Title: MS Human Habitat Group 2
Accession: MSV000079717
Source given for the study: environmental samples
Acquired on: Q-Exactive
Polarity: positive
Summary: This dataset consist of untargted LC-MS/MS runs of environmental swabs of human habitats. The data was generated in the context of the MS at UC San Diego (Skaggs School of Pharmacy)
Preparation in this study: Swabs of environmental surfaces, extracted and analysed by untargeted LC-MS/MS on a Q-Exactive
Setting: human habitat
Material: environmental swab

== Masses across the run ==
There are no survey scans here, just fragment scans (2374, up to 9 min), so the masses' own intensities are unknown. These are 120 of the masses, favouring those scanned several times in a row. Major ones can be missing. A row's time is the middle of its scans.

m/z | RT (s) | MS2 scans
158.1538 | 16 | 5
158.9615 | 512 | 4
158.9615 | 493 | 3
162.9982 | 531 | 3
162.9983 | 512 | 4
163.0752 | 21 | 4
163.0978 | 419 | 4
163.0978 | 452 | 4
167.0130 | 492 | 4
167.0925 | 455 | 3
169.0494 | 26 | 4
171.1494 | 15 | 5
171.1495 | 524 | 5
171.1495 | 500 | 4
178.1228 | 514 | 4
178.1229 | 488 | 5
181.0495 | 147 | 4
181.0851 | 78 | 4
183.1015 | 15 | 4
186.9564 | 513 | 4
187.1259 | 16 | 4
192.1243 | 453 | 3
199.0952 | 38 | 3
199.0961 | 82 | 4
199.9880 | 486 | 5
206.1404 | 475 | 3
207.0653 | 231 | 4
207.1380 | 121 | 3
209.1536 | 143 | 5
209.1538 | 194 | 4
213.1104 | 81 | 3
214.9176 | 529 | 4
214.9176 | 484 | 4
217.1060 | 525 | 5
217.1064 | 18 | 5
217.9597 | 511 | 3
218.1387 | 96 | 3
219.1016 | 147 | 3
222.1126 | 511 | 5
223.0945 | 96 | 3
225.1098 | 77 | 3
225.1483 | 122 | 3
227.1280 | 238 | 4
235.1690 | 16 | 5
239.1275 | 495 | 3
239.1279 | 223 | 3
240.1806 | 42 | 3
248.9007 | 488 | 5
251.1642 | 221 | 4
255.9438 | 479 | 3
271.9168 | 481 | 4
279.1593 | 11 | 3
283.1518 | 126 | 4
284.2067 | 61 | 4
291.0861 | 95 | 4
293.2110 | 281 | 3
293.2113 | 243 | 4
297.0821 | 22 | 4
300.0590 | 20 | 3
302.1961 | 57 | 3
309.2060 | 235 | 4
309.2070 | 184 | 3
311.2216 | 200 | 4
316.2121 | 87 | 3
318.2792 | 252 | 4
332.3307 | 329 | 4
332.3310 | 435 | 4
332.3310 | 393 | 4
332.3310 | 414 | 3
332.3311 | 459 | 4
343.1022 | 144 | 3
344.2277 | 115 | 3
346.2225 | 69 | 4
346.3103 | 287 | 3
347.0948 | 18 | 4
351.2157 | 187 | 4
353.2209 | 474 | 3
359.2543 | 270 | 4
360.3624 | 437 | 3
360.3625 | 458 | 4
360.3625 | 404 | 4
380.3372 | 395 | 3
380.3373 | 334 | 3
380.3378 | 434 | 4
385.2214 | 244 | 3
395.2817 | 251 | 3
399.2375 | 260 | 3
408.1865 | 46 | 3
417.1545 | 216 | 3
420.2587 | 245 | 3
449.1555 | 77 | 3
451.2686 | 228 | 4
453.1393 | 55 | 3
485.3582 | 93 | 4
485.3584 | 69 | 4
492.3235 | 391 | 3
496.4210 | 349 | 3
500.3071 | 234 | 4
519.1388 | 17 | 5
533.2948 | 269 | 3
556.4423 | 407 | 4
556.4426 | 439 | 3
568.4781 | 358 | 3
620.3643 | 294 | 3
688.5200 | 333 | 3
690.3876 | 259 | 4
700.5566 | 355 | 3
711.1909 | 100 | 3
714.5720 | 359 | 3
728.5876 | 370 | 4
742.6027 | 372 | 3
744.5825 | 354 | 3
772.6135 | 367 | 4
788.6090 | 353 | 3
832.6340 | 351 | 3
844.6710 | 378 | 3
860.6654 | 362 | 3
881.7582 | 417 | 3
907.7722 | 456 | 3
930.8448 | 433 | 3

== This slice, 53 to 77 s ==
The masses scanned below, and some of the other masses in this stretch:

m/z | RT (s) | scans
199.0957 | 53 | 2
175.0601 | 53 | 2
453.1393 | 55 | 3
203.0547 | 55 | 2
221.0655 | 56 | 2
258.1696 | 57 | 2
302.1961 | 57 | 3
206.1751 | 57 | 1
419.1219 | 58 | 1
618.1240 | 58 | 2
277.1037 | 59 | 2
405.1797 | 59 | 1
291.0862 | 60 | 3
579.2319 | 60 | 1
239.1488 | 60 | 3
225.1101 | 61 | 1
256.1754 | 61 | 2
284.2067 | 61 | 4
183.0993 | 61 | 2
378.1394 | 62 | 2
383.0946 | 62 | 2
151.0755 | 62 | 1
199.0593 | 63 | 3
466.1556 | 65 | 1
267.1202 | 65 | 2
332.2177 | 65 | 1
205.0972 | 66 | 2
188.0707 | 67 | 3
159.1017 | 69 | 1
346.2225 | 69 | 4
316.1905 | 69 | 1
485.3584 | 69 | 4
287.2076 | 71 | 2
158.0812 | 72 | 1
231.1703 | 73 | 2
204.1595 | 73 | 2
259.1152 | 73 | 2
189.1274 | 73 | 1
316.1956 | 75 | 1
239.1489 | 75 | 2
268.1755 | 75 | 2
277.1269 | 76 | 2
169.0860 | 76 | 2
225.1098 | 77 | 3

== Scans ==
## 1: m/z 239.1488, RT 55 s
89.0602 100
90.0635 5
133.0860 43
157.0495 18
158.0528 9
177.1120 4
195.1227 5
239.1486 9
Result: Tentatively pentaethylene glycol, OCCOCCOCCOCCOCCO (C10H22O6, [M+H]+). (p = 0.52). Likely class: Organooxygen compounds.
Possible structures for C10H22O6 [M+H]+ (probability): 0.52 pentaethylene glycol, OCCOCCOCCOCCOCCO; 0.48 none of these

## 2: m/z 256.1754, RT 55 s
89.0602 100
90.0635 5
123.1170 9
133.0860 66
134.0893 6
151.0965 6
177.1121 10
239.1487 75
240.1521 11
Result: Comes out with scan 1, and the two masses fit one molecule, C10H22O6, as [M+H]+ there and [M+NH4]+ here. [M+NH4]+ of C10H22O6: pentaethylene glycol, OCCOCCOCCOCCOCCO. (p = 0.91). Likely class: Organooxygen compounds.
Possible structures for C10H22O6 [M+NH4]+ (probability): 0.91 pentaethylene glycol, OCCOCCOCCOCCOCCO; 0.09 none of these

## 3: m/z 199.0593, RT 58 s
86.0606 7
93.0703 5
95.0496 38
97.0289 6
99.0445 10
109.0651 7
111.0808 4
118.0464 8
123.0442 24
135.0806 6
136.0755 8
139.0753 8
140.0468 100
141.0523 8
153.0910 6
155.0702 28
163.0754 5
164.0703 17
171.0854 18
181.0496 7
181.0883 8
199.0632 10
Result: Level 3: C9H10O5 | [M+H]+ | Syringic acid or isomer | COc1cc(C(=O)O)cc(OC)c1O

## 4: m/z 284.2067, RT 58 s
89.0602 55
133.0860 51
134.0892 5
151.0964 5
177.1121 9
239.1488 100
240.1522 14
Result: Losses from the precursor: C2H7N to 239.1488. Tentatively 3,6,9,12,15-Pentaoxaheptadecan-1-ol, CCOCCOCCOCCOCCOCCO (C12H26O6, [M+NH4]+). (p = 0.55). Likely class: Organooxygen compounds.
Possible structures for C12H26O6 [M+NH4]+ (probability): 0.55 3,6,9,12,15-Pentaoxaheptadecan-1-ol, CCOCCOCCOCCOCCOCCO; 0.45 none of these

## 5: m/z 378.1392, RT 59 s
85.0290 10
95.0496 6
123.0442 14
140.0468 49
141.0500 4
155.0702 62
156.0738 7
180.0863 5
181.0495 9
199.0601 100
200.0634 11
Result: [M+NH4]+ of C15H20O10: Glucosyringic acid, COc1cc(C(=O)O)cc(OC)c1OC1OC(CO)C(O)C(O)C1O, or an isomer much like it. (p = 0.94). Likely class: Tannins.
Possible structures for C15H20O10 [M+NH4]+ (probability): 0.40 Glucosyringic acid, COc1cc(C(=O)O)cc(OC)c1OC1OC(CO)C(O)C(O)C1O; 0.12 Benzoic acid + 1O, 2MeO, O-Hex, COc1cc(C(=O)OC2OC(CO)C(O)C(O)C2O)cc(OC)c1O; 0.48 none of these

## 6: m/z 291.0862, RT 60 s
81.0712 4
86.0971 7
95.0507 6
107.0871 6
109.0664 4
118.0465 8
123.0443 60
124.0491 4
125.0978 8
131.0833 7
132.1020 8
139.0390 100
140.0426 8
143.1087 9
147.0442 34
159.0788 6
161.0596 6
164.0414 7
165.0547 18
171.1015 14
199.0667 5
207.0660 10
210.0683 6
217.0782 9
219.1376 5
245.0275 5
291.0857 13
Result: [M+H]+ of C15H14O6, probably epicatechin, Oc1cc(O)c2c(c1)OC(c1ccc(O)c(O)c1)C(O)C2. (p = 0.79). Likely class: Flavonoids.
Possible structures for C15H14O6 [M+H]+ (probability): 0.79 epicatechin, Oc1cc(O)c2c(c1)OC(c1ccc(O)c(O)c1)C(O)C2; 0.21 none of these

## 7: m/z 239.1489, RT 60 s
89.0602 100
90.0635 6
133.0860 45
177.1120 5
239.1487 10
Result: Appears at about the same time as scan 2, and together they fit one molecule, C10H22O6, as [M+NH4]+ there and [M+H]+ here. So this ion is probably C10H23O6+.

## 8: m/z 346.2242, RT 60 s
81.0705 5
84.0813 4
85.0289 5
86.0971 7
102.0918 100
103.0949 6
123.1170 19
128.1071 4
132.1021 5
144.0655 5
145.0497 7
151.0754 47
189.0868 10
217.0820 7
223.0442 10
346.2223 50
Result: Low-mass fragments fit 144.0655 C6H10NO3+, 132.1021 C6H14NO2+, 123.1170 C9H15+, 102.0918 C5H12NO+, 86.0971 C5H12N+.

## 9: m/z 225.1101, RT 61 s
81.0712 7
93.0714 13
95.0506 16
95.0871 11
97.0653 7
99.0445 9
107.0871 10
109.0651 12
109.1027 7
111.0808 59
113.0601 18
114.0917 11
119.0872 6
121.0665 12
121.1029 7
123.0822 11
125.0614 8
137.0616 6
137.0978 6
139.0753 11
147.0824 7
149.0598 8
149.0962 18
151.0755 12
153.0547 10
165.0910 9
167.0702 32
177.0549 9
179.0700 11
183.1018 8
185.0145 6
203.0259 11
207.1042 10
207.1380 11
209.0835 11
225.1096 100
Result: Ion formula probably C10H18NaO4+. A better scan would help confirm this.

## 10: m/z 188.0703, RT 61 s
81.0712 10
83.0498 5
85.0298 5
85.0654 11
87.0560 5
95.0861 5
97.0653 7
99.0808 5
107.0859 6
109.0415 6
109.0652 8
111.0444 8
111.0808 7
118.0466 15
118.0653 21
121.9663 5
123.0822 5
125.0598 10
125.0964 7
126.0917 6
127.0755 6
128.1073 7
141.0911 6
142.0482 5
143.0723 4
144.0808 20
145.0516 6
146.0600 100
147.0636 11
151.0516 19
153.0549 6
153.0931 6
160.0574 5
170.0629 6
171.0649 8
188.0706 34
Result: The ion is C11H10NO2+. (p = 0.99)

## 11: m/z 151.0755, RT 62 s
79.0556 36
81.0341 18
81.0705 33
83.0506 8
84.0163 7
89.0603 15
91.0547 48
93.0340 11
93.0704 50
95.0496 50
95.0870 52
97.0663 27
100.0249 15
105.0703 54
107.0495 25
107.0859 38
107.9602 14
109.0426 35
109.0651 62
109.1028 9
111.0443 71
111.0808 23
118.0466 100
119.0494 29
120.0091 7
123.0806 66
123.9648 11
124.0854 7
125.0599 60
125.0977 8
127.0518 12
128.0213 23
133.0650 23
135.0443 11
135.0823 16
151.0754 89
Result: Losses from the precursor: CO to 123.0806, C2H2O to 109.0651, CH2O2 to 105.0703, C2H4O2 to 91.0547. The ion is C9H11O2+. (p = 0.99)

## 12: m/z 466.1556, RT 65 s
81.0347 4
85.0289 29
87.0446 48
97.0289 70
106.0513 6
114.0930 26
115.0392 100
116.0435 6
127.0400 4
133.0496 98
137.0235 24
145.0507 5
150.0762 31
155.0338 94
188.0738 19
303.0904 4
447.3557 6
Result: The ion is C18H28NO13+. (p = 1.00)

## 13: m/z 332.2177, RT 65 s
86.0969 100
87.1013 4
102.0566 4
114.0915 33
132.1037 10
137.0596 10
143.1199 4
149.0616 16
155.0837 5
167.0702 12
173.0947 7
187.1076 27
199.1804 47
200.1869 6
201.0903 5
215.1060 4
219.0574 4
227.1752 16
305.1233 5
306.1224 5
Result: Likely formula C15H29N3O5 ([M+H]+, ion C15H30N3O5+). (p = 0.94)

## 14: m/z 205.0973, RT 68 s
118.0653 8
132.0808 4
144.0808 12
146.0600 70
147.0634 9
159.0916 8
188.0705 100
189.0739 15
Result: Tryptophan, C11H12N2O2, [M+H]+, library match (level 2). SMILES NC(Cc1c[nH]c2ccccc12)C(=O)O Alternative with the same formula: O=C(O)CNCc1c[nH]c2ccccc12.

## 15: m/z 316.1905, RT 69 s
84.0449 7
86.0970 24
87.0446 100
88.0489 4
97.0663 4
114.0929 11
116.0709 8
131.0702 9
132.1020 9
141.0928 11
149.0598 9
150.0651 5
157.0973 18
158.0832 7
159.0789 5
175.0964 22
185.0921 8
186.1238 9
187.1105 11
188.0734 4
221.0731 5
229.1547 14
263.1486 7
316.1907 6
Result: Ion formula probably C19H26NO3+. (p = 0.84)

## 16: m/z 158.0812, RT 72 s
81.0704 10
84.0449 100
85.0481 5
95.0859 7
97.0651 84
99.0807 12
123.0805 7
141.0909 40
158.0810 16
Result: Likely formula C7H11NO3 ([M+H]+, ion C7H12NO3+). (p = 0.81)

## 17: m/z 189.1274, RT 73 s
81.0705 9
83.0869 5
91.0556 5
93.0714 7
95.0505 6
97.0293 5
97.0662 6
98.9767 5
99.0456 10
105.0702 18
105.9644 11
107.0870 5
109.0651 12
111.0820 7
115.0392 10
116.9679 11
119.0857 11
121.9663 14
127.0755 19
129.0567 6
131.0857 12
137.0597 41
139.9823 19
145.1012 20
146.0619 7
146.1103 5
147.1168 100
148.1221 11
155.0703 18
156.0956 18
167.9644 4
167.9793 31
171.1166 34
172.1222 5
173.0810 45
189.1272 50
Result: Losses from the precursor: H2O to 171.1166, C2H2O to 147.1168. Ion formula probably C13H17O+.

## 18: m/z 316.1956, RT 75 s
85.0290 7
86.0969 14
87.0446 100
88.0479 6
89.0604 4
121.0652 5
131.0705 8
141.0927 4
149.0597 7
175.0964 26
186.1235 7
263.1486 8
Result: Low-mass fragments fit 131.0705 C6H11O3+, 87.0446 C4H7O2+, 86.0969 C5H12N+, 85.0290 C4H5O2+.

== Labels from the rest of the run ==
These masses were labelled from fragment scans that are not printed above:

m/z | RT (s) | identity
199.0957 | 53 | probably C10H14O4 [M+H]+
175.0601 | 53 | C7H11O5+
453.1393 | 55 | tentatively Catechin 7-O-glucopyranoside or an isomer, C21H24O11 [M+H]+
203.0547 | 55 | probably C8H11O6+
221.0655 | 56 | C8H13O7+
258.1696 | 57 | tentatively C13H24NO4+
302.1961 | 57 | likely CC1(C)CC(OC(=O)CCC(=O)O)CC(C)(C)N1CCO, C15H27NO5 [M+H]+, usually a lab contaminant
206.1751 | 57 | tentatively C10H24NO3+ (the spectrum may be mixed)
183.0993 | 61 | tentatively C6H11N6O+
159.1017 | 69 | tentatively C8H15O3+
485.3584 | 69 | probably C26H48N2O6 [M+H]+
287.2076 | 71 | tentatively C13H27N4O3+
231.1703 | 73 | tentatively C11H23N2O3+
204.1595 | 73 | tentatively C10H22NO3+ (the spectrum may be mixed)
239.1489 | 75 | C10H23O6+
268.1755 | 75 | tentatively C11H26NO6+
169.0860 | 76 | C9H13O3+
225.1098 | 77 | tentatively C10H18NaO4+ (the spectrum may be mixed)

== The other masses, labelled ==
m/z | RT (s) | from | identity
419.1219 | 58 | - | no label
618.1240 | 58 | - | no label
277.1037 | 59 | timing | probably [M+K]+ of the molecule that gives 256.1754 (pentaethylene glycol), usually a lab contaminant
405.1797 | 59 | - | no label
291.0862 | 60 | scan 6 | likely epicatechin, C15H14O6 [M+H]+
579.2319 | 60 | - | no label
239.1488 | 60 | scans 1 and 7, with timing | probably [M+H]+ of the molecule that gives 256.1754 (pentaethylene glycol), usually a lab contaminant
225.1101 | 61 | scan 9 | tentatively C10H18NaO4+
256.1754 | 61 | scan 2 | pentaethylene glycol, C10H22O6 [M+NH4]+, usually a lab contaminant
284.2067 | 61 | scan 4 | tentatively 3,6,9,12,15-Pentaoxaheptadecan-1-ol, C12H26O6 [M+NH4]+, usually a lab contaminant
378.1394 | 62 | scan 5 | Glucosyringic acid or an isomer, C15H20O10 [M+NH4]+
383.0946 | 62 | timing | probably [M+Na]+ of the molecule that gives 378.1394 (Glucosyringic acid or an isomer)
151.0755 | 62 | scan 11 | C9H11O2+
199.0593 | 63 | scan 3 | tentatively Syringic acid or an isomer, C9H10O5 [M+H]+
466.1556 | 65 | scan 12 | C18H28NO13+
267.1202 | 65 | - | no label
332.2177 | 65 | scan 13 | probably C15H29N3O5 [M+H]+
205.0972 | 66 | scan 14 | putatively Tryptophan or an isomer, C11H12N2O2 [M+H]+
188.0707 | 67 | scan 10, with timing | probably [M+H-NH3]+ of the molecule that gives 205.0972 (putatively Tryptophan or an isomer)
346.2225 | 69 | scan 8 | no label
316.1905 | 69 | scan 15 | tentatively C19H26NO3+
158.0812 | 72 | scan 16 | probably C7H11NO3 [M+H]+
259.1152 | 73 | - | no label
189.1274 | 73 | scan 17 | tentatively C13H17O+
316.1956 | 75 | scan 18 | no label
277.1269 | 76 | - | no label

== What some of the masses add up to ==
- At 61 s, 3 masses probably come from one molecule, pentaethylene glycol (C10H22O6), usually a lab contaminant: 256.1754 [M+NH4]+, 239.1488 [M+H]+ and 277.1037 [M+K]+.
- At 62 s, 2 masses probably come from one molecule, Glucosyringic acid or an isomer (C15H20O10): 378.1394 [M+NH4]+ and 383.0946 [M+Na]+.
- At 66 s, 2 masses probably come from one molecule, putatively Tryptophan or an isomer (C11H12N2O2): 205.0972 [M+H]+ and 188.0707 [M+H-NH3]+.